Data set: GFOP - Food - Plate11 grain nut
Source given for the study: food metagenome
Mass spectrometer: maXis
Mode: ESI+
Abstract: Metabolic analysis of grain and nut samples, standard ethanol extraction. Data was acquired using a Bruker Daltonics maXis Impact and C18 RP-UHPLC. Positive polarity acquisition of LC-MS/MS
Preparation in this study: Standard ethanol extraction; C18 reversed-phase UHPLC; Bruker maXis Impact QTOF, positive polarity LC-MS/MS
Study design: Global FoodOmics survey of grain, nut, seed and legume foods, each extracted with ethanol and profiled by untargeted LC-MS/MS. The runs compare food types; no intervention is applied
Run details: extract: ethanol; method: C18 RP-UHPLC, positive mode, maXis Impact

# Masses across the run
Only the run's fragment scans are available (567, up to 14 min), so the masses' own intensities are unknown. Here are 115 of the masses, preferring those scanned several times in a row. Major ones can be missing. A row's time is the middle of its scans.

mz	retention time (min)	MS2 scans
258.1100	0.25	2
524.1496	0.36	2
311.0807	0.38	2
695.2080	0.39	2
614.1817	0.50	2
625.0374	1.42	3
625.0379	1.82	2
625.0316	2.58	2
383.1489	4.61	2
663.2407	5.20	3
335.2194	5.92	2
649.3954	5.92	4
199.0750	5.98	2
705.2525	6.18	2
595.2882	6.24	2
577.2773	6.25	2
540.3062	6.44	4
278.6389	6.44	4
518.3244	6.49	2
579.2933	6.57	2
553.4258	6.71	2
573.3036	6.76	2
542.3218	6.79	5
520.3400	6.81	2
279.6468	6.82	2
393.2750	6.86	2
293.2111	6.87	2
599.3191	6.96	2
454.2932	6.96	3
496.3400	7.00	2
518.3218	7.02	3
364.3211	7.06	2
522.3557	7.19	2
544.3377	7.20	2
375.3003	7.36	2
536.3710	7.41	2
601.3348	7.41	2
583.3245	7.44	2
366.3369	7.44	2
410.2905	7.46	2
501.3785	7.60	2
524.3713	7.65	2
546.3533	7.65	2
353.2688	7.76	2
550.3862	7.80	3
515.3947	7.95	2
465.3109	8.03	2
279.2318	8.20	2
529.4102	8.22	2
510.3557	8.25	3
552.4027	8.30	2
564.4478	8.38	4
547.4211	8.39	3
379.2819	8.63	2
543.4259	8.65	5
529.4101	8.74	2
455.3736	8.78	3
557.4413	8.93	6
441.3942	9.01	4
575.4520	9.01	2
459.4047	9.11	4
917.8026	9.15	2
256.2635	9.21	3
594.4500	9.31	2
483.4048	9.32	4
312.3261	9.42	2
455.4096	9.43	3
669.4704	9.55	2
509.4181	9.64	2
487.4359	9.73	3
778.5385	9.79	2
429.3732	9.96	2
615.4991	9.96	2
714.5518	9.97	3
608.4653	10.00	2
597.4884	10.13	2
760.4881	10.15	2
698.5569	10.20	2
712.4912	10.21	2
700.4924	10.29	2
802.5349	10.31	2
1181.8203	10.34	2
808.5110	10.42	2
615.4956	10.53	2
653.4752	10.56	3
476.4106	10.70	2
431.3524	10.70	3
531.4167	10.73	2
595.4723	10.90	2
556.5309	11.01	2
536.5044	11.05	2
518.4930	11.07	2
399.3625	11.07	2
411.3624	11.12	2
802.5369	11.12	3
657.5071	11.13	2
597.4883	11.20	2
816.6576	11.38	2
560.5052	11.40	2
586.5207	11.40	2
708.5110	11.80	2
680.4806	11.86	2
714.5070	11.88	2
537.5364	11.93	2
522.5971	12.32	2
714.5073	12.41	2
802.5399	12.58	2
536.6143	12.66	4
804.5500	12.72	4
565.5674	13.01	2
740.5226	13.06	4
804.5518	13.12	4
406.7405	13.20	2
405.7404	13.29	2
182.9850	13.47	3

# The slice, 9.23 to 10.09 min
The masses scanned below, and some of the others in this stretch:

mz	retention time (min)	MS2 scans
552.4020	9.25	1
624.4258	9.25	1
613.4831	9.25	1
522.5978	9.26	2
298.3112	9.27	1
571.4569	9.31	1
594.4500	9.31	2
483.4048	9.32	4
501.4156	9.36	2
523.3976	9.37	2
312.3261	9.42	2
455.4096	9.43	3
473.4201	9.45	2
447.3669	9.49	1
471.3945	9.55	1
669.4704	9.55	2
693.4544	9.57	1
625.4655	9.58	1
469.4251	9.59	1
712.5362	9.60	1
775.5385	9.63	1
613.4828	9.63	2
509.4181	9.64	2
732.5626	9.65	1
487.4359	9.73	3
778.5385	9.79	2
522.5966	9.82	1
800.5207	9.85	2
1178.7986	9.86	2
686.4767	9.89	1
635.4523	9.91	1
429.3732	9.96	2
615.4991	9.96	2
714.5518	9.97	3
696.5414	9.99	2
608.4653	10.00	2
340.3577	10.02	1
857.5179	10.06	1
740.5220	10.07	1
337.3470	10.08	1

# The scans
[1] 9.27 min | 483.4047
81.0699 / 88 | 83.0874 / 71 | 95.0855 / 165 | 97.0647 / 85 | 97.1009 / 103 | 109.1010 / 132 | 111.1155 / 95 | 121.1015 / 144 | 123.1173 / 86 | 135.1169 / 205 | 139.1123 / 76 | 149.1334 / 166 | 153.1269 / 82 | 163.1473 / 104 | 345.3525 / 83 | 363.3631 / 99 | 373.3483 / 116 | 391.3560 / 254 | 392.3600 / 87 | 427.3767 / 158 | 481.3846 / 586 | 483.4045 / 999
Best ion formula, uncertain: C29H55O5+. A better scan would help confirm this.
Structure candidates for C29H54O5 [M+H]+, most likely first: O=C1CCCCCCCCCCCCCCCCCCCCCCCCC(=O)OC(CO)CO1 (in silico), p=10%; none of these, p=90%
Peaks: 483.4045 = C29H55O5+ (precursor); 391.3560 = C26H47O2+ loss of C3H8O3; 363.3631 = C25H47O+; 345.3525 = C25H45+; 163.1473 = C12H19+; 153.1269 = C10H17O+; 149.1334 = C11H17+; 139.1123 = C9H15O+; 135.1169 = C10H15+; 123.1173 = C9H15+; 121.1015 = C9H13+; 109.1010 = C8H13+; 97.1009 = C7H13+; 97.0647 = C6H9O+; 95.0855 = C7H11+; 81.0699 = C6H9+

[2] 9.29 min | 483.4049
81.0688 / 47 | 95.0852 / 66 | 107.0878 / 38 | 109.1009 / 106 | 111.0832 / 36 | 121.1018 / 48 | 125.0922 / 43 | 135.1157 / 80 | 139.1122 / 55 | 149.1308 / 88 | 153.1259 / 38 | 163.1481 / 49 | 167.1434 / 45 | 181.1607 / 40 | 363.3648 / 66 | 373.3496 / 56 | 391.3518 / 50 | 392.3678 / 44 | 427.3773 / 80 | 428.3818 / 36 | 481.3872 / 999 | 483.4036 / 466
Best ion formula, uncertain: C29H55O5+. A better scan would help confirm this.

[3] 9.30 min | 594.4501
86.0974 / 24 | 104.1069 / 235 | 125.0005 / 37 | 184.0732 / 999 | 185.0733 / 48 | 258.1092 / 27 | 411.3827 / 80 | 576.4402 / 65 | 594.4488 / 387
[M+H]+ of LPC 23:0, C31H64NO7P (rule-based lipid annotation).
Peaks: 594.4488 = C31H65NO7P+ (precursor); 576.4402 = C31H63NO6P+ loss of H2O; 411.3827 = C26H51O3+; 184.0732 = C5H15NO4P+; 104.1069 = C5H14NO+

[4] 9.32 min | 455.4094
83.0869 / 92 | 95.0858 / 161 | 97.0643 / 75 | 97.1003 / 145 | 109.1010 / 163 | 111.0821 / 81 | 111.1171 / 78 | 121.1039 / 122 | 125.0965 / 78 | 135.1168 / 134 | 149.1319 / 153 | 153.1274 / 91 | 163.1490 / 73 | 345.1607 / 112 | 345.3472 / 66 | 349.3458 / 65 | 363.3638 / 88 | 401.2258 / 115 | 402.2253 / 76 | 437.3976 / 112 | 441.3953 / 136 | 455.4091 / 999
Composition C28H55O4+; not identified further.
Peaks: 455.4091 = C28H55O4+ (precursor); 441.3953 = C27H53O4+ loss of CH2; 437.3976 = C28H53O3+ loss of H2O; 349.3458 = C24H45O+; 163.1490 = C12H19+; 153.1274 = C10H17O+; 149.1319 = C11H17+; 135.1168 = C10H15+; 125.0965 = C8H13O+; 111.1171 = C8H15+; 109.1010 = C8H13+; 97.1003 = C7H13+; 97.0643 = C6H9O+; 95.0858 = C7H11+

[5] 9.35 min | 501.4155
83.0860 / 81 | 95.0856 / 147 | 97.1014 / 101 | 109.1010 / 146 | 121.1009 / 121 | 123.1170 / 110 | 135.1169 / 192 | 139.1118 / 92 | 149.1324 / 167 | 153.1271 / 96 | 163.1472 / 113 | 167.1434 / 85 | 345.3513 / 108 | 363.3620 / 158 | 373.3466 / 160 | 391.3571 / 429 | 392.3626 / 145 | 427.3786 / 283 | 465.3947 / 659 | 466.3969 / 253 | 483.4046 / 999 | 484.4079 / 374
Tentatively the lipid MG 26:1;O2 (C29H56O6, [M+H]+).
Peaks: 483.4046 = C29H55O5+ loss of H2O; 465.3947 = C29H53O4+ loss of 2 H2O; 427.3786 = C26H51O4+ loss of C3H6O2; 391.3571 = C26H47O2+; 373.3466 = C26H45O+; 363.3620 = C25H47O+; 167.1434 = C11H19O+; 163.1472 = C12H19+; 153.1271 = C10H17O+; 149.1324 = C11H17+; 139.1118 = C9H15O+; 135.1169 = C10H15+; 123.1170 = C9H15+; 121.1009 = C9H13+; 109.1010 = C8H13+; 97.1014 = C7H13+; 95.0856 = C7H11+; 83.0860 = C6H11+

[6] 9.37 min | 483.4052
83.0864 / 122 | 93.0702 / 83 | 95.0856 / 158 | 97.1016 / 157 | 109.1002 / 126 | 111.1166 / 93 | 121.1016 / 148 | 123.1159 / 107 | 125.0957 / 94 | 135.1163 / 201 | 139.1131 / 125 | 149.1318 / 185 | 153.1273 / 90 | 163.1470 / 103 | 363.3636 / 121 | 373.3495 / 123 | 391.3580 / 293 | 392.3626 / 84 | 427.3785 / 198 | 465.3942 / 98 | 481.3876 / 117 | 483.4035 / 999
Elutes with scan 5, and together they fit one molecule, C29H56O6, as [M+H]+ there and [M+H-H2O]+ here. That would make the ion C29H55O5+.
Structure candidates for C29H54O5 [M+H]+, most likely first: O=C1CCCCCCCCCCCCCCCCCCCCCCCCC(=O)OC(CO)CO1 (in silico), p=16%; none of these, p=84%
Peaks: 483.4035 = C29H55O5+ (precursor); 465.3942 = C29H53O4+ loss of H2O; 427.3785 = C26H51O4+ loss of C3H4O; 391.3580 = C26H47O2+ loss of C3H8O3; 153.1273 = C10H17O+; 149.1318 = C11H17+; 135.1163 = C10H15+; 125.0957 = C8H13O+; 123.1159 = C9H15+; 121.1016 = C9H13+; 111.1166 = C8H15+; 97.1016 = C7H13+; 95.0856 = C7H11+; 93.0702 = C7H9+; 83.0864 = C6H11+

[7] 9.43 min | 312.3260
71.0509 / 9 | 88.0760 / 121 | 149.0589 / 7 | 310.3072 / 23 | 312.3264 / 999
Composition C20H42NO+; not identified further.
Peaks: 312.3264 = C20H42NO+ (precursor); 88.0760 = C4H10NO+

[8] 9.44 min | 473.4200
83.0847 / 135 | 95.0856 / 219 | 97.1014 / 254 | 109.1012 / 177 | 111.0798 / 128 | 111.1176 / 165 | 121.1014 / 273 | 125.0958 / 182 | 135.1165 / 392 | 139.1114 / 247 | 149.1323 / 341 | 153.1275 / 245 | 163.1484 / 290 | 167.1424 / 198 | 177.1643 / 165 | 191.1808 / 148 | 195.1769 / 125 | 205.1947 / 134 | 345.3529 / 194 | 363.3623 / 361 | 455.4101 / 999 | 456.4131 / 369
Tentatively the lipid MG 25:0;O (C28H56O5, [M+H]+).
Peaks: 455.4101 = C28H55O4+ loss of H2O; 363.3623 = C25H47O+; 205.1947 = C15H25+; 177.1643 = C13H21+; 167.1424 = C11H19O+; 163.1484 = C12H19+; 153.1275 = C10H17O+; 149.1323 = C11H17+; 139.1114 = C9H15O+; 135.1165 = C10H15+; 125.0958 = C8H13O+; 121.1014 = C9H13+; 111.1176 = C8H15+; 111.0798 = C7H11O+; 109.1012 = C8H13+; 97.1014 = C7H13+; 95.0856 = C7H11+; 83.0847 = C6H11+

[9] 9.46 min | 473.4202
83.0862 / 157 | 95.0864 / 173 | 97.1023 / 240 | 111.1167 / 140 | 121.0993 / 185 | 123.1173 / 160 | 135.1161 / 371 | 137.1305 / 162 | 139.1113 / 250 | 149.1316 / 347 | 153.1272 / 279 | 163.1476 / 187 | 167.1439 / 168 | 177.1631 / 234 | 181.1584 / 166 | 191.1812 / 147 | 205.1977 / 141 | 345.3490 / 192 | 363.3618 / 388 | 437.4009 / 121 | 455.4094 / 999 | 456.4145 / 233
Tentatively the lipid MG 25:0;O (C28H56O5, [M+H]+).
Peaks: 455.4094 = C28H55O4+ loss of H2O; 363.3618 = C25H47O+; 181.1584 = C12H21O+; 177.1631 = C13H21+; 167.1439 = C11H19O+; 163.1476 = C12H19+; 153.1272 = C10H17O+; 149.1316 = C11H17+; 139.1113 = C9H15O+; 135.1161 = C10H15+; 123.1173 = C9H15+; 111.1167 = C8H15+; 95.0864 = C7H11+; 83.0862 = C6H11+

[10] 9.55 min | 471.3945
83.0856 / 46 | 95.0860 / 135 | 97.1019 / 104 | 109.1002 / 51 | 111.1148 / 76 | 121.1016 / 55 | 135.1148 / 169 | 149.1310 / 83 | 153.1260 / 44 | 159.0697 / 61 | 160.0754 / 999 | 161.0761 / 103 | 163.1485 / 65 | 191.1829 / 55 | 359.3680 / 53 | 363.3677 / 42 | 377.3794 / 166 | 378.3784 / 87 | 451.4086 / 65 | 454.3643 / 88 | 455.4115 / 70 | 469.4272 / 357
[M+H]+ of C30H50N2O2; a weak lead is N-arachinoyl-5-hydroxytryptamide, CCCCCCCCCCCCCCCCCCCC(=O)NCCc1c[nH]c2ccc(O)cc12 or something close to it. Likely class: Indoles and derivatives.
Peaks: 359.3680 = C26H47+; 163.1485 = C12H19+; 160.0754 = C10H10NO+; 121.1016 = C9H13+; 109.1002 = C8H13+; 97.1019 = C7H13+; 95.0860 = C7H11+; 83.0856 = C6H11+

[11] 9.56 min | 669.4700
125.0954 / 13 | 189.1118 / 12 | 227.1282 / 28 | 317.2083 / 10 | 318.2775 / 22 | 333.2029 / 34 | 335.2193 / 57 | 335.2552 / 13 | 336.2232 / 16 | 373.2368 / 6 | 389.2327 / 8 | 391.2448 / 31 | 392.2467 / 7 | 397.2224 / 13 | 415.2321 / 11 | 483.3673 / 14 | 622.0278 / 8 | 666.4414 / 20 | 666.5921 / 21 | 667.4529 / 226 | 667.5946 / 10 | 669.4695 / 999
Candidate ion formulas, none certain: C39H66NaO7+, score 0.36.

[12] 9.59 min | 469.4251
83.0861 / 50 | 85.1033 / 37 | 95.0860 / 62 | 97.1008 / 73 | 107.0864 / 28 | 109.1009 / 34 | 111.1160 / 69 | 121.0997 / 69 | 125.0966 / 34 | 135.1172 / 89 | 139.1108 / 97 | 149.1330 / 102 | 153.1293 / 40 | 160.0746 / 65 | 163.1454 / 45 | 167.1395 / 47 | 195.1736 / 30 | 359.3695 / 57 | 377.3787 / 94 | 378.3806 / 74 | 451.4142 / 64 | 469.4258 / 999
Tentatively the lipid MG 26:1 (C29H56O4, [M+H]+).
Peaks: 469.4258 = C29H57O4+ (precursor); 451.4142 = C29H55O3+ loss of H2O; 377.3787 = C26H49O+ loss of C3H8O3; 195.1736 = C13H23O+; 149.1330 = C11H17+; 139.1108 = C9H15O+; 135.1172 = C10H15+; 125.0966 = C8H13O+; 111.1160 = C8H15+; 109.1009 = C8H13+; 107.0864 = C8H11+; 97.1008 = C7H13+; 95.0860 = C7H11+; 83.0861 = C6H11+

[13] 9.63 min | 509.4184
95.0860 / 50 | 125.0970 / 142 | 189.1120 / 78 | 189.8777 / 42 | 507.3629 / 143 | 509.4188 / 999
Composition C29H58NaO5+; not identified further. Another ion of the same compound would help confirm this.
Peaks: 509.4188 = C29H58NaO5+ (precursor); 189.1120 = C9H17O4+; 125.0970 = C8H13O+; 95.0860 = C7H11+

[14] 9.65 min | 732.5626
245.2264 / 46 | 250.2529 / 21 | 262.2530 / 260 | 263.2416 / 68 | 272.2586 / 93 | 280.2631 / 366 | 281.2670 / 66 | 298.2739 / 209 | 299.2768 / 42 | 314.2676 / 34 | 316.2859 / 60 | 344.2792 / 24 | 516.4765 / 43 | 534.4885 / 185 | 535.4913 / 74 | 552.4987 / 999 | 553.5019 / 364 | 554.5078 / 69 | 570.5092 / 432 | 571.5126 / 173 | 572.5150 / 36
Ion C40H78NO10+, likely [M+H]+ of C40H77NO10; structure open. Likely class: Sphingolipids.
Peaks: 570.5092 = C34H68NO5+; 552.4987 = C34H66NO4+; 534.4885 = C34H64NO3+; 298.2739 = C18H36NO2+; 280.2631 = C18H34NO+; 272.2586 = C16H34NO2+; 262.2530 = C18H32N+; 245.2264 = C18H29+

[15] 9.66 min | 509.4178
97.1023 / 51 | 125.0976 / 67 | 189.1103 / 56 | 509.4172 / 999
Composition C29H58NaO5+; not identified further. Another ion of the same compound would help confirm this.

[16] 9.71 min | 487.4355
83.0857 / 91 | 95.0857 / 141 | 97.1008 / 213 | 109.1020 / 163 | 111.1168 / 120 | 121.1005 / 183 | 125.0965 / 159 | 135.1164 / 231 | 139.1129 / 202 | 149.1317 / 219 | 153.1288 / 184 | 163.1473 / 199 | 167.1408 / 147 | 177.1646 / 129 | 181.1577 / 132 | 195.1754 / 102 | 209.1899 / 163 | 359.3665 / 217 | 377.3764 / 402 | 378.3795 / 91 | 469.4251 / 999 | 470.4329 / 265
Probably MG 26:0;O, C29H58O5, as [M+H]+.
Peaks: 469.4251 = C29H57O4+ loss of H2O; 359.3665 = C26H47+; 209.1899 = C14H25O+; 195.1754 = C13H23O+; 177.1646 = C13H21+; 163.1473 = C12H19+; 149.1317 = C11H17+; 135.1164 = C10H15+; 125.0965 = C8H13O+; 121.1005 = C9H13+; 111.1168 = C8H15+; 109.1020 = C8H13+; 97.1008 = C7H13+; 95.0857 = C7H11+; 83.0857 = C6H11+

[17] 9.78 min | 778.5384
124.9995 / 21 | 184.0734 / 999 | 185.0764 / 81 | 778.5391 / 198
Lipid: PC 36:6 (C44H76NO8P, [M+H]+).
Peaks: 778.5391 = C44H77NO8P+ (precursor); 184.0734 = C5H15NO4P+

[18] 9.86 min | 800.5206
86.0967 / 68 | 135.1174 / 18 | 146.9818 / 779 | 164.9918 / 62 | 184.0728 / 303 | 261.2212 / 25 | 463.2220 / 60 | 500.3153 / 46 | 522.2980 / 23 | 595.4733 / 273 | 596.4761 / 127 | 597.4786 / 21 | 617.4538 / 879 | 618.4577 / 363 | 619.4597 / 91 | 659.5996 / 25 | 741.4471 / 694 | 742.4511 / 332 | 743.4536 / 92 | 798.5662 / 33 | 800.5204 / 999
Comes out with scan 17, and together they fit one molecule, C44H76NO8P, as [M+H]+ there and [M+Na]+ here. That would make the ion C44H76NNaO8P+.
Peaks: 800.5204 = C44H76NNaO8P+ (precursor); 741.4471 = C41H67NaO8P+ loss of C3H9N; 595.4733 = C39H63O4+; 500.3153 = C26H47NO6P+; 463.2220 = C23H37NaO6P+; 164.9918 = C2H7NaO5P+; 146.9818 = C2H5NaO4P+; 86.0967 = C5H12N+

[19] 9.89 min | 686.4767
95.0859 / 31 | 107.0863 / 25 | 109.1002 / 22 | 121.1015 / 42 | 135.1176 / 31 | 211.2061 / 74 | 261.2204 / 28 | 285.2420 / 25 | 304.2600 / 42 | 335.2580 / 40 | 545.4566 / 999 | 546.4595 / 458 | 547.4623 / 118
Lipid: PE 32:3 (C37H68NO8P, [M+H]+). Sum composition; the individual chains are not resolved.
Peaks: 545.4566 = C35H61O4+; 211.2061 = C14H27O+; 121.1015 = C9H13+

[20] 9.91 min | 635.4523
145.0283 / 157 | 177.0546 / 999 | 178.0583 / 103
[M+H]+ of C37H62O8; a weak lead is COc1cc(C=CC(=O)OCCCCCCCCCCCCCCCCCCCCCCCC(=O)OCC(O)CO)ccc1O or something close to it. Likely class: Cinnamic acids and derivatives.
Structure candidates for C37H62O8 [M+H]+, most likely first: COc1cc(C=CC(=O)OCCCCCCCCCCCCCCCCCCCCCCCC(=O)OCC(O)CO)ccc1O, p=24%; COc1cc(C=CC(=O)OCC(O)COC(=O)CCCCCCCCCCCCCCCCCCCCCCCO)ccc1O (in silico), p=3%; none of these, p=73%
Peaks: 177.0546 = C10H9O3+; 145.0283 = C9H5O2+

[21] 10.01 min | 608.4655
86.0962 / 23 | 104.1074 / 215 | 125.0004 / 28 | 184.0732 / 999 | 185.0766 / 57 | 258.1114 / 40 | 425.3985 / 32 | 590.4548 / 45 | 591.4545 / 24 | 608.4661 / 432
Lipid: LPC 24:0 (C32H66NO7P, [M+H]+). Branching and the place of the chain on the backbone are not determined.
Peaks: 608.4661 = C32H67NO7P+ (precursor); 590.4548 = C32H65NO6P+ loss of H2O; 184.0732 = C5H15NO4P+; 104.1074 = C5H14NO+

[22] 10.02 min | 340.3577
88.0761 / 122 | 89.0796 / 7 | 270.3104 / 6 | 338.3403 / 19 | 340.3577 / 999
Ion C22H46NO+, likely [M+H]+ of C22H45NO; structure open.
Structure candidates for C22H45NO [M+H]+, most likely first: N-octadecylbutanamide, CCCCCCCCCCCCCCCCCCNC(=O)CCC, p=11%; 4-octadecylmorpholine, CCCCCCCCCCCCCCCCCCN1CCOCC1, p=6%; 2-methyl-N-octadecylpropanamide, CCCCCCCCCCCCCCCCCCNC(=O)C(C)C, p=3%; none of these, p=80%
Peaks: 340.3577 = C22H46NO+ (precursor); 88.0761 = C4H10NO+

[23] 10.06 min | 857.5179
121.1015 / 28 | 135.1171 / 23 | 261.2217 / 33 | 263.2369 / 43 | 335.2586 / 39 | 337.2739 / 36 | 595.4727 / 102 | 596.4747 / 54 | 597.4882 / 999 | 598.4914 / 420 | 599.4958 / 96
Ion C45H78O13P+, likely [M+H]+ of C45H77O13P; structure open. Likely class: Glycerophospholipids.
Peaks: 597.4882 = C39H65O4+; 595.4727 = C39H63O4+; 263.2369 = C18H31O+

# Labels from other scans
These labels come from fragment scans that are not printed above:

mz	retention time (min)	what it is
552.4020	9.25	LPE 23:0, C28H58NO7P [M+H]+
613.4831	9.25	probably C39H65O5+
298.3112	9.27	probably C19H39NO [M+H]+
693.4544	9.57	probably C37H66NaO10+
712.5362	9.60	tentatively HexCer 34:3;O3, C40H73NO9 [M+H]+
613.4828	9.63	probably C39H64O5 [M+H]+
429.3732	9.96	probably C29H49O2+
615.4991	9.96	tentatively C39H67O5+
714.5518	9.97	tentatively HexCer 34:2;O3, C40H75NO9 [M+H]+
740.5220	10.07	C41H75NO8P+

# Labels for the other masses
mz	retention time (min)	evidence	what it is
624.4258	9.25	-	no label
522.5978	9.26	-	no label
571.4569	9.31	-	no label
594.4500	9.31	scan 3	LPC 23:0, C31H64NO7P [M+H]+
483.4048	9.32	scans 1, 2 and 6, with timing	probably [M+H-H2O]+ of the molecule that gives 501.4156 (tentatively MG 26:1;O2)
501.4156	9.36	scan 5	tentatively MG 26:1;O2, C29H56O6 [M+H]+
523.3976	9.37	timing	probably [M+Na]+ of the molecule that gives 501.4156 (tentatively MG 26:1;O2)
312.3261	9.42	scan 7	C20H42NO+
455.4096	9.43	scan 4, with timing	probably [M+H-H2O]+ of the molecule that gives 473.4201 (tentatively MG 25:0;O)
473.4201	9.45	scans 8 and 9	tentatively MG 25:0;O, C28H56O5 [M+H]+
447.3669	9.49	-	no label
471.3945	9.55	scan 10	tentatively N-arachinoyl-5-hydroxytryptamide or an isomer, C30H50N2O2 [M+H]+
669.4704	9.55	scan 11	no label
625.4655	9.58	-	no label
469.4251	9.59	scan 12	tentatively MG 26:1, C29H56O4 [M+H]+
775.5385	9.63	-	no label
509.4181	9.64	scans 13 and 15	probably C29H58NaO5+
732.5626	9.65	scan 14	probably C40H77NO10 [M+H]+
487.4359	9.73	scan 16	likely MG 26:0;O, C29H58O5 [M+H]+
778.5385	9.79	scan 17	PC 36:6, C44H76NO8P [M+H]+
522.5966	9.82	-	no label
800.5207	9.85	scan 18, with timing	probably [M+Na]+ of the molecule that gives 778.5385 (PC 36:6)
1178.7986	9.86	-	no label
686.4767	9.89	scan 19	PE 32:3, C37H68NO8P [M+H]+
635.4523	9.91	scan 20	tentatively COc1cc(C=CC(=O)OCCCCCCCCCCCCCCCCCCCCCCCC(=O)OCC(O)CO)ccc1O or an isomer, C37H62O8 [M+H]+
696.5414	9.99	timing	probably [M+H-H2O]+ of the molecule that gives 714.5518 (tentatively HexCer 34:2;O3)
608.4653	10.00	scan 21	LPC 24:0, C32H66NO7P [M+H]+
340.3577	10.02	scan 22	probably C22H45NO [M+H]+
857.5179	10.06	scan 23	probably C45H77O13P [M+H]+
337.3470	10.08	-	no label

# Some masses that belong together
- At 9.36 min, 3 masses probably come from one molecule, tentatively MG 26:1;O2 (C29H56O6): 501.4156 [M+H]+, 523.3976 [M+Na]+ and 483.4048 [M+H-H2O]+.
- At 9.45 min, 2 masses probably come from one molecule, tentatively MG 25:0;O (C28H56O5): 473.4201 [M+H]+ and 455.4096 [M+H-H2O]+.
- At 9.79 min, 2 masses probably come from one molecule, PC 36:6 (C44H76NO8P): 778.5385 [M+H]+ and 800.5207 [M+Na]+.
- At 9.97 min, 2 masses probably come from one molecule, tentatively HexCer 34:2;O3 (C40H75NO9): 714.5518 [M+H]+ and 696.5414 [M+H-H2O]+.